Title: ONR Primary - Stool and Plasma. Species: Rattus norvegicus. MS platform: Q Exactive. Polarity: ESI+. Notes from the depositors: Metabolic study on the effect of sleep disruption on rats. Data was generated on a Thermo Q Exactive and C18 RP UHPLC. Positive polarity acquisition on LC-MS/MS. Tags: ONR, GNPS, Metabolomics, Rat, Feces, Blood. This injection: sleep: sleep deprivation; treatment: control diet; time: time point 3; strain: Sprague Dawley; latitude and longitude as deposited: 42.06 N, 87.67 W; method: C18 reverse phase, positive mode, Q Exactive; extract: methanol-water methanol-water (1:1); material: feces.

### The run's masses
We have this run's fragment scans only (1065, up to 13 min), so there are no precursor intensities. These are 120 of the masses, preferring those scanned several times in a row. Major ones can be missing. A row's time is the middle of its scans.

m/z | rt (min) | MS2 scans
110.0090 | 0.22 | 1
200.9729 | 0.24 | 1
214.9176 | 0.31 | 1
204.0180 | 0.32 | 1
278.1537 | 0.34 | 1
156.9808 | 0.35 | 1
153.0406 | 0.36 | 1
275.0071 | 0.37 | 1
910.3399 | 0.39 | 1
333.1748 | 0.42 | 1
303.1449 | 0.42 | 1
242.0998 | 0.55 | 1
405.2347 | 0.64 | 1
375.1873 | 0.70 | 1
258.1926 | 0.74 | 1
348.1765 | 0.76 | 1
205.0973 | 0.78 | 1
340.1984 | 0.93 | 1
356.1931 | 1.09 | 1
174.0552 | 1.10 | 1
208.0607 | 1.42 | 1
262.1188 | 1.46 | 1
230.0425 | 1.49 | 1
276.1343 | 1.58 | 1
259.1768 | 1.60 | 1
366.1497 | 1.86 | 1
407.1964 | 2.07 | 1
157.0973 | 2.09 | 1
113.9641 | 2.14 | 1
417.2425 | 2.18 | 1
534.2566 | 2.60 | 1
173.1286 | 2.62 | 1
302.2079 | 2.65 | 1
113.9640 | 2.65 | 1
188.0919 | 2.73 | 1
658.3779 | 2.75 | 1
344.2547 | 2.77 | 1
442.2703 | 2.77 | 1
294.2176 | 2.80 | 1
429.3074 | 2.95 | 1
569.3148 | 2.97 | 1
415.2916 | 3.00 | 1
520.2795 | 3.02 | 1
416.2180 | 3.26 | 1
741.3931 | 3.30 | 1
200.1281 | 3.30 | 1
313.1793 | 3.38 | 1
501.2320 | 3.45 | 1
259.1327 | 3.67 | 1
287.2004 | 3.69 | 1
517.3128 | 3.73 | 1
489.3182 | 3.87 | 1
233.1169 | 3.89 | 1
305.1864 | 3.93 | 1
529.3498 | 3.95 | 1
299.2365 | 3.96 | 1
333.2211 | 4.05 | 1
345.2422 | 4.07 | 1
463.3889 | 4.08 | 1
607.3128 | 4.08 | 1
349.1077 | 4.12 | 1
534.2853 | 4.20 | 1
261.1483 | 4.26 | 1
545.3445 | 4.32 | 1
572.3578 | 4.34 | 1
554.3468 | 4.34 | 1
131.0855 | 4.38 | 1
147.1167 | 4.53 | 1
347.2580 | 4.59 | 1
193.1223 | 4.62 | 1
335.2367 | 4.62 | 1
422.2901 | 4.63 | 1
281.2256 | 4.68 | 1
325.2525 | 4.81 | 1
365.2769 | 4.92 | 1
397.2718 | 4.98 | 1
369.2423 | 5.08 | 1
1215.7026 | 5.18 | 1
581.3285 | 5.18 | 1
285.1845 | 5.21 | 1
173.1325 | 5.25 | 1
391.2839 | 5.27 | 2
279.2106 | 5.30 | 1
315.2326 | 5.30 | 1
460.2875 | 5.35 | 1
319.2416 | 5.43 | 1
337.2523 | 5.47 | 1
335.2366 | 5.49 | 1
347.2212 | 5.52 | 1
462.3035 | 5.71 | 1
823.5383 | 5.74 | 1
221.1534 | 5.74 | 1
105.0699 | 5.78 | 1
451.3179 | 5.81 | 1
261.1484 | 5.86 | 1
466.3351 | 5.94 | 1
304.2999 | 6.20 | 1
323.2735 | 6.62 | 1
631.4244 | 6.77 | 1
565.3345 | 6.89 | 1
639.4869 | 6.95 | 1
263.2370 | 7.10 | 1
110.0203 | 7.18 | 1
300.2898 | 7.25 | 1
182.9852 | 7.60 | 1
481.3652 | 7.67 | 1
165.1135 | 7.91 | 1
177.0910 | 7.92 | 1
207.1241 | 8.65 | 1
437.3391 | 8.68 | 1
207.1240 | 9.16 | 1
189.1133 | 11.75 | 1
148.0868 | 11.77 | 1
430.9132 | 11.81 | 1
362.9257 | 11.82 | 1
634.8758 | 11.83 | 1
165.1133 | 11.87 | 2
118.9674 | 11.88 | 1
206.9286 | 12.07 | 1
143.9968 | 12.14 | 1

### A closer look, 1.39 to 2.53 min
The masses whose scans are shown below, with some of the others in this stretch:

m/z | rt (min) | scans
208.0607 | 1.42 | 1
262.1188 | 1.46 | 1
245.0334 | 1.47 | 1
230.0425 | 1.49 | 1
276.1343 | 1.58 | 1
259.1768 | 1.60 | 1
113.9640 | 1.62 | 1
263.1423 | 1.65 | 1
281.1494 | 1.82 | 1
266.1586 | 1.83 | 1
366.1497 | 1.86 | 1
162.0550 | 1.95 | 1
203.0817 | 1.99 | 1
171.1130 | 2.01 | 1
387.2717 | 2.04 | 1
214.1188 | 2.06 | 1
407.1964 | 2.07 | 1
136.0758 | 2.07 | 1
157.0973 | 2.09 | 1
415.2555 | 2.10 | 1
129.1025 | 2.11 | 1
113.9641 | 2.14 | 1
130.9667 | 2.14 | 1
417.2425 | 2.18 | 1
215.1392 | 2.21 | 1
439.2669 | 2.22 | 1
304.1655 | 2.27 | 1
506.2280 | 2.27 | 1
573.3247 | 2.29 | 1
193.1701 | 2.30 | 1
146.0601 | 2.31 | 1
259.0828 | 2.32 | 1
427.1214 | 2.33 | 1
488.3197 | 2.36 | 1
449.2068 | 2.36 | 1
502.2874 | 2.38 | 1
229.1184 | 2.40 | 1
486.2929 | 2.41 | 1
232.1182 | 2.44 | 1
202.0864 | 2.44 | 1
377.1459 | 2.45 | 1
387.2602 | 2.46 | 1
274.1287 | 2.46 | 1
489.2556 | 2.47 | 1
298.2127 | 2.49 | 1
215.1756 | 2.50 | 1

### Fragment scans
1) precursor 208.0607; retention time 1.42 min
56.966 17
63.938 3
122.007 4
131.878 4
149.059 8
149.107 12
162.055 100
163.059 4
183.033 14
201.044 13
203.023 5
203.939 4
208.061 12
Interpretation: Ion C10H10NO4+, likely [M+H]+ of C10H9NO4; structure open. Confidence 0.89.
Structure candidates for C10H9NO4 [M+H]+, most likely first: JS-1, O=C(O)C1Cc2cc(O)c(O)cc2C=N1: 7% | O=C1NC(C(=O)O)Cc2ccc(O)cc21: 6% | 2-(5,6-dihydroxy-1H-indol-3-yl)acetic acid, O=C(O)Cc1c[nH]c2cc(O)c(O)cc12: 3% | not listed: 84%

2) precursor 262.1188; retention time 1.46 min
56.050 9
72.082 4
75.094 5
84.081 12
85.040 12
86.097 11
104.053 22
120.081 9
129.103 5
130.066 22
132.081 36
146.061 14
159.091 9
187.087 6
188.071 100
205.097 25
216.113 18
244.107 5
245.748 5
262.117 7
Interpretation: [M+H]+ of C13H15N3O3; probably Glycyl-tryptophan, NCC(=O)NC(Cc1c[nH]c2ccccc12)C(=O)O or a near isomer. Confidence 0.72. Class: Carboxylic acids and derivatives.

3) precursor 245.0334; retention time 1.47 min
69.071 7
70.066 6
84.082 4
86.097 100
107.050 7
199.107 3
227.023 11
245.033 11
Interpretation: Losses from the precursor: H2O to 227.023. Small ions: 107.050 C7H7O+.

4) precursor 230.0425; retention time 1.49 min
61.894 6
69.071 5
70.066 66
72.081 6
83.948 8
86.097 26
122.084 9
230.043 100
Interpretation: Comes out with scan 1, and the two masses fit one molecule, C10H9NO4, as [M+H]+ there and [M+Na]+ here. The ion is then C10H9NNaO4+.

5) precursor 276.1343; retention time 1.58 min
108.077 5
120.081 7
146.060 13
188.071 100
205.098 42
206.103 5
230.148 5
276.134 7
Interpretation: [M+H]+ of C14H17N3O3; probably Alanyl-tryptophan, CC(N)C(=O)NC(Cc1c[nH]c2ccccc12)C(=O)O or a near isomer. Confidence 0.72.

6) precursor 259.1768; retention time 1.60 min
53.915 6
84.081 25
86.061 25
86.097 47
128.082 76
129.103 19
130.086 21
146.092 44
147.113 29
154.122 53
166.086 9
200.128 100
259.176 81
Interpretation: Ion C11H23N4O3+, likely [M+H]+ of C11H22N4O3; structure open. Confidence 0.94. Class: Carboxylic acids and derivatives.

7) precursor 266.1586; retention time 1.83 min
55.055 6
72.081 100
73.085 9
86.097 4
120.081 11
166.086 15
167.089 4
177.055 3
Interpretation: Tentatively Valylphenylalanine, CC(C)C(N)C(=O)NC(Cc1ccccc1)C(=O)O or a related isomer (C14H20N2O3, [M+H]+). What was isolated is the M+1 isotope of that ion. Confidence 0.53.

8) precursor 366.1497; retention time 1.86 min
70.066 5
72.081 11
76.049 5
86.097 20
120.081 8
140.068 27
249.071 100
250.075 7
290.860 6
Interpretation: Small ions: 120.081 C8H10N+, 86.097 C5H12N+, 72.081 C4H10N+.

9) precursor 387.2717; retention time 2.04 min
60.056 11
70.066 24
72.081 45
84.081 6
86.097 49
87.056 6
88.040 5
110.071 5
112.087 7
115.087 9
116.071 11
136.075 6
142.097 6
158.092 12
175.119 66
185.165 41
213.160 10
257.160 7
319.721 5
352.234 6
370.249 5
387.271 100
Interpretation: Tentatively VIR, CCC(C)C(NC(=O)C(N)C(C)C)C(=O)NC(CCCN=C(N)N)C(=O)O or a related isomer (C17H34N6O4, [M+H]+). Confidence 0.52.
Structure candidates for C17H34N6O4 [M+H]+, most likely first: VIR, CCC(C)C(NC(=O)C(N)C(C)C)C(=O)NC(CCCN=C(N)N)C(=O)O: 18% | valylleucylarginine, CC(C)CC(NC(=O)C(N)C(C)C)C(=O)NC(CCCN=C(N)N)C(=O)O: 10% | not listed: 72%

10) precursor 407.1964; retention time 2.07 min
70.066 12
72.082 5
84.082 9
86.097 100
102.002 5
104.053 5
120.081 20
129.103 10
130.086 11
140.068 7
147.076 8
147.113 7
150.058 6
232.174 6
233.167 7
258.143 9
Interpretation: Small ions: 147.113 C6H15N2O2+, 130.086 C6H12NO2+, 129.103 C6H13N2O+, 120.081 C8H10N+, 86.097 C5H12N+.

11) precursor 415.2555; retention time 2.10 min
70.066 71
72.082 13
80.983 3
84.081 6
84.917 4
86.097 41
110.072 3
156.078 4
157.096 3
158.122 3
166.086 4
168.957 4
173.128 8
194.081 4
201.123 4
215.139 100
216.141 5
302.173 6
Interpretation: Ion C19H35N4O6+, likely [M+H]+ of C19H34N4O6; structure open. Confidence 0.97. Class: Polypeptides.
Structure candidates for C19H34N4O6 [M+H]+, most likely first: CCC(C)C(NC(=O)C(N)CO)C(=O)N1CCCC1C(=O)NC(C(=O)O)C(C)C (in silico): 8% | CC(C)CC(NC(=O)C(N)CO)C(=O)N1CCCC1C(=O)NC(C(=O)O)C(C)C (in silico): 4% | not listed: 88%

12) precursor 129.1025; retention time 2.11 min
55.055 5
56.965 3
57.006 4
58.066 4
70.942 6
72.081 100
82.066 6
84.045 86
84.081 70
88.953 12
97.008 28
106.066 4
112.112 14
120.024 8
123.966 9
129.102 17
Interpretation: Ion formula C6H13N2O+; adduct and structure open. May be an in-source fragment. Confidence 0.99.

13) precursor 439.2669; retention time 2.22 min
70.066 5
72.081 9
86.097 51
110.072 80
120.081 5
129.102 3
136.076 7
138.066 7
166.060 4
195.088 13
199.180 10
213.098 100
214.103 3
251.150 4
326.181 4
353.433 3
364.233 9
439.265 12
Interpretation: Ion C20H35N6O5+, likely [M+H]+ of C20H34N6O5; structure open. Confidence 1.00.
Structure candidates for C20H34N6O5 [M+H]+, most likely first: CCC(C)C(N)C(=O)NC(C(=O)NC(Cc1cnc[nH]1)C(=O)NCC(=O)O)C(C)CC (in silico): 4% | CCC(C)C(NC(=O)C(N)CC(C)C)C(=O)NC(Cc1cnc[nH]1)C(=O)NCC(=O)O (in silico): 3% | CC(C)CC(N)C(=O)NC(CC(C)C)C(=O)NC(Cc1cnc[nH]1)C(=O)NCC(=O)O (in silico): 3% | CCC(C)C(N)C(=O)NC(CC(C)C)C(=O)NC(Cc1cnc[nH]1)C(=O)NCC(=O)O (in silico): 3% | not listed: 87%

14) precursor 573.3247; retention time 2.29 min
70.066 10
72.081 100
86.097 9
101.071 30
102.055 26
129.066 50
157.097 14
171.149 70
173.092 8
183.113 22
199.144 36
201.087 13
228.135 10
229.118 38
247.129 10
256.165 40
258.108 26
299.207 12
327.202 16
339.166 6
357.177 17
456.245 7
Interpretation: Ion C25H45N6O9+, likely [M+H]+ of C25H44N6O9; structure open. Confidence 0.98.

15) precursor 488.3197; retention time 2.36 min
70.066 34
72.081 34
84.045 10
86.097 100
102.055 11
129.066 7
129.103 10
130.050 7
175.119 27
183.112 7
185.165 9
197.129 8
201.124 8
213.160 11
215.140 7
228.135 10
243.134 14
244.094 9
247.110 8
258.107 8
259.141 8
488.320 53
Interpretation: Small ions: 129.103 C6H13N2O+, 102.055 C4H8NO2+, 86.097 C5H12N+, 84.045 C4H6NO+, 70.066 C4H8N+.

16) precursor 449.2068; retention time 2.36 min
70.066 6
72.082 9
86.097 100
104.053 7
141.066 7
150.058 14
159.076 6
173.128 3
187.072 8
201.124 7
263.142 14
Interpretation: Ion C18H33N4O7S+, likely [M+H]+ of C18H32N4O7S; structure open. Confidence 0.94. Class: Polypeptides.

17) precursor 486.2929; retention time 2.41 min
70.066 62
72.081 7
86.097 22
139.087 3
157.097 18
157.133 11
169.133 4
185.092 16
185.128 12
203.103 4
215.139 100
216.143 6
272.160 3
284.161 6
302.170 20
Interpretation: Ion C22H40N5O7+, likely [M+H]+ of C22H39N5O7; structure open. Confidence 1.00.
Structure candidates for C22H39N5O7 [M+H]+, most likely first: CC(C)CC(NC(=O)C(C)N)C(=O)NC(CO)C(=O)N1CCCC1C(=O)NC(C(=O)O)C(C)C (in silico): 6% | CC(C)CC(N)C(=O)NC(C)C(=O)NC(CO)C(=O)N1CCCC1C(=O)NC(C(=O)O)C(C)C (in silico): 6% | not listed: 88%

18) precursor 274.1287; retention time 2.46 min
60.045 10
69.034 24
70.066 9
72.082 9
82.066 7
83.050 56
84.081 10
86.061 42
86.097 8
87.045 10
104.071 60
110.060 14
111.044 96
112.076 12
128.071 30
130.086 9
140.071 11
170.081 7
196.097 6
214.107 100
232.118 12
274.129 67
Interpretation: Ion formula C12H20NO6+; adduct and structure open. Confidence 0.99.

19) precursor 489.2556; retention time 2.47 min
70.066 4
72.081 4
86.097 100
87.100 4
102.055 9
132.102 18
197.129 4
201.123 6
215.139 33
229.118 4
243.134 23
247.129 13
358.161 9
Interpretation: Ion C21H37N4O9+, likely [M+H]+ of C21H36N4O9; structure open. Confidence 0.98. Class: Polypeptides.

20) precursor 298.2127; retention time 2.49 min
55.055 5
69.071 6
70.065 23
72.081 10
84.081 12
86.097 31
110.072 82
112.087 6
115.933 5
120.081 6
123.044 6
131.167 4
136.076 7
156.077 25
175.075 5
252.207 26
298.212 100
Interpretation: Ion C15H28N3O3+, likely [M+H]+ of C15H27N3O3; structure open. Confidence 0.71.

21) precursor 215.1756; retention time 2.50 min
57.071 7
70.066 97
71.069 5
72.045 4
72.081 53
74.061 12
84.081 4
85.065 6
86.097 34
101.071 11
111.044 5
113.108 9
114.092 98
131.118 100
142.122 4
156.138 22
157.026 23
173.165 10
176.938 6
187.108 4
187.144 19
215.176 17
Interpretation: Ion C11H23N2O2+, likely [M+H]+ of C11H22N2O2; structure open. Confidence 0.92.

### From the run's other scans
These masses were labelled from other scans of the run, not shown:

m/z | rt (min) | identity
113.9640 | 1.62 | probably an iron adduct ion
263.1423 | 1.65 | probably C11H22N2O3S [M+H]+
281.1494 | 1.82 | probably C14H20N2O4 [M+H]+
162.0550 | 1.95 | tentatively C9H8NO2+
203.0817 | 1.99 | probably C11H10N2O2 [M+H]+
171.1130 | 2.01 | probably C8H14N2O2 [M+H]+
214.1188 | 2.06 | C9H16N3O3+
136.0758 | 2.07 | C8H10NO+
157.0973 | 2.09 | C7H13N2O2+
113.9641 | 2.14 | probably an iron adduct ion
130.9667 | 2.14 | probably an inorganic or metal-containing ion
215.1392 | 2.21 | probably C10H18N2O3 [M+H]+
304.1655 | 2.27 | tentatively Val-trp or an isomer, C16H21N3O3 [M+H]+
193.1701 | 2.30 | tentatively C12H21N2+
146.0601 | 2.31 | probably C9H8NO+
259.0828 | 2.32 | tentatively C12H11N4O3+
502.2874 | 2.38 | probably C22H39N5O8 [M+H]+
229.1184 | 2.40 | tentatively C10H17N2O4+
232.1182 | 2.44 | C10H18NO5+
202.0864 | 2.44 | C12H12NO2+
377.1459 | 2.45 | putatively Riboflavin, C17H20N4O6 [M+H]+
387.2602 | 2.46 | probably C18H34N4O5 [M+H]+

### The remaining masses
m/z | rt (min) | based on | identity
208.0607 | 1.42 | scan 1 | probably C10H9NO4 [M+H]+
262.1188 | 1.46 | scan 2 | likely Glycyl-tryptophan or an isomer, C13H15N3O3 [M+H]+
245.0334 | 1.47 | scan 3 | unknown
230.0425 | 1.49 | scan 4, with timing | probably [M+Na]+ of the molecule that gives 208.0607 (C10H9NO4)
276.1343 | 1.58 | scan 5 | likely Alanyl-tryptophan or an isomer, C14H17N3O3 [M+H]+
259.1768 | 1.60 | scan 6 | probably C11H22N4O3 [M+H]+
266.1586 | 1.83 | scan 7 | perhaps an isotope peak of C14H21N2O3+
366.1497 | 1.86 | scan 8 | unknown
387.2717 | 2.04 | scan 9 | tentatively VIR or an isomer, C17H34N6O4 [M+H]+
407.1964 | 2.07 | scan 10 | unknown
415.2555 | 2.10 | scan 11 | probably C19H34N4O6 [M+H]+
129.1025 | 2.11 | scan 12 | C6H13N2O+
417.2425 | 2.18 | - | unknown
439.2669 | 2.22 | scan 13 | probably C20H34N6O5 [M+H]+
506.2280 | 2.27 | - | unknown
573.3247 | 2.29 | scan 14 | probably C25H44N6O9 [M+H]+
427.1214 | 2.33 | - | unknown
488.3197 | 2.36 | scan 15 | unknown
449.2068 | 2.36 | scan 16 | probably C18H32N4O7S [M+H]+
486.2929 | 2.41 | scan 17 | probably C22H39N5O7 [M+H]+
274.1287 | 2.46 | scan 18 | C12H20NO6+
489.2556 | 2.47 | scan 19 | probably C21H36N4O9 [M+H]+
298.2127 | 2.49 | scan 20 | probably C15H27N3O3 [M+H]+
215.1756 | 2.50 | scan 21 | probably C11H22N2O2 [M+H]+

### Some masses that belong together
- At 1.42 min, 2 masses probably come from one molecule, C10H9NO4: 208.0607 [M+H]+ and 230.0425 [M+Na]+.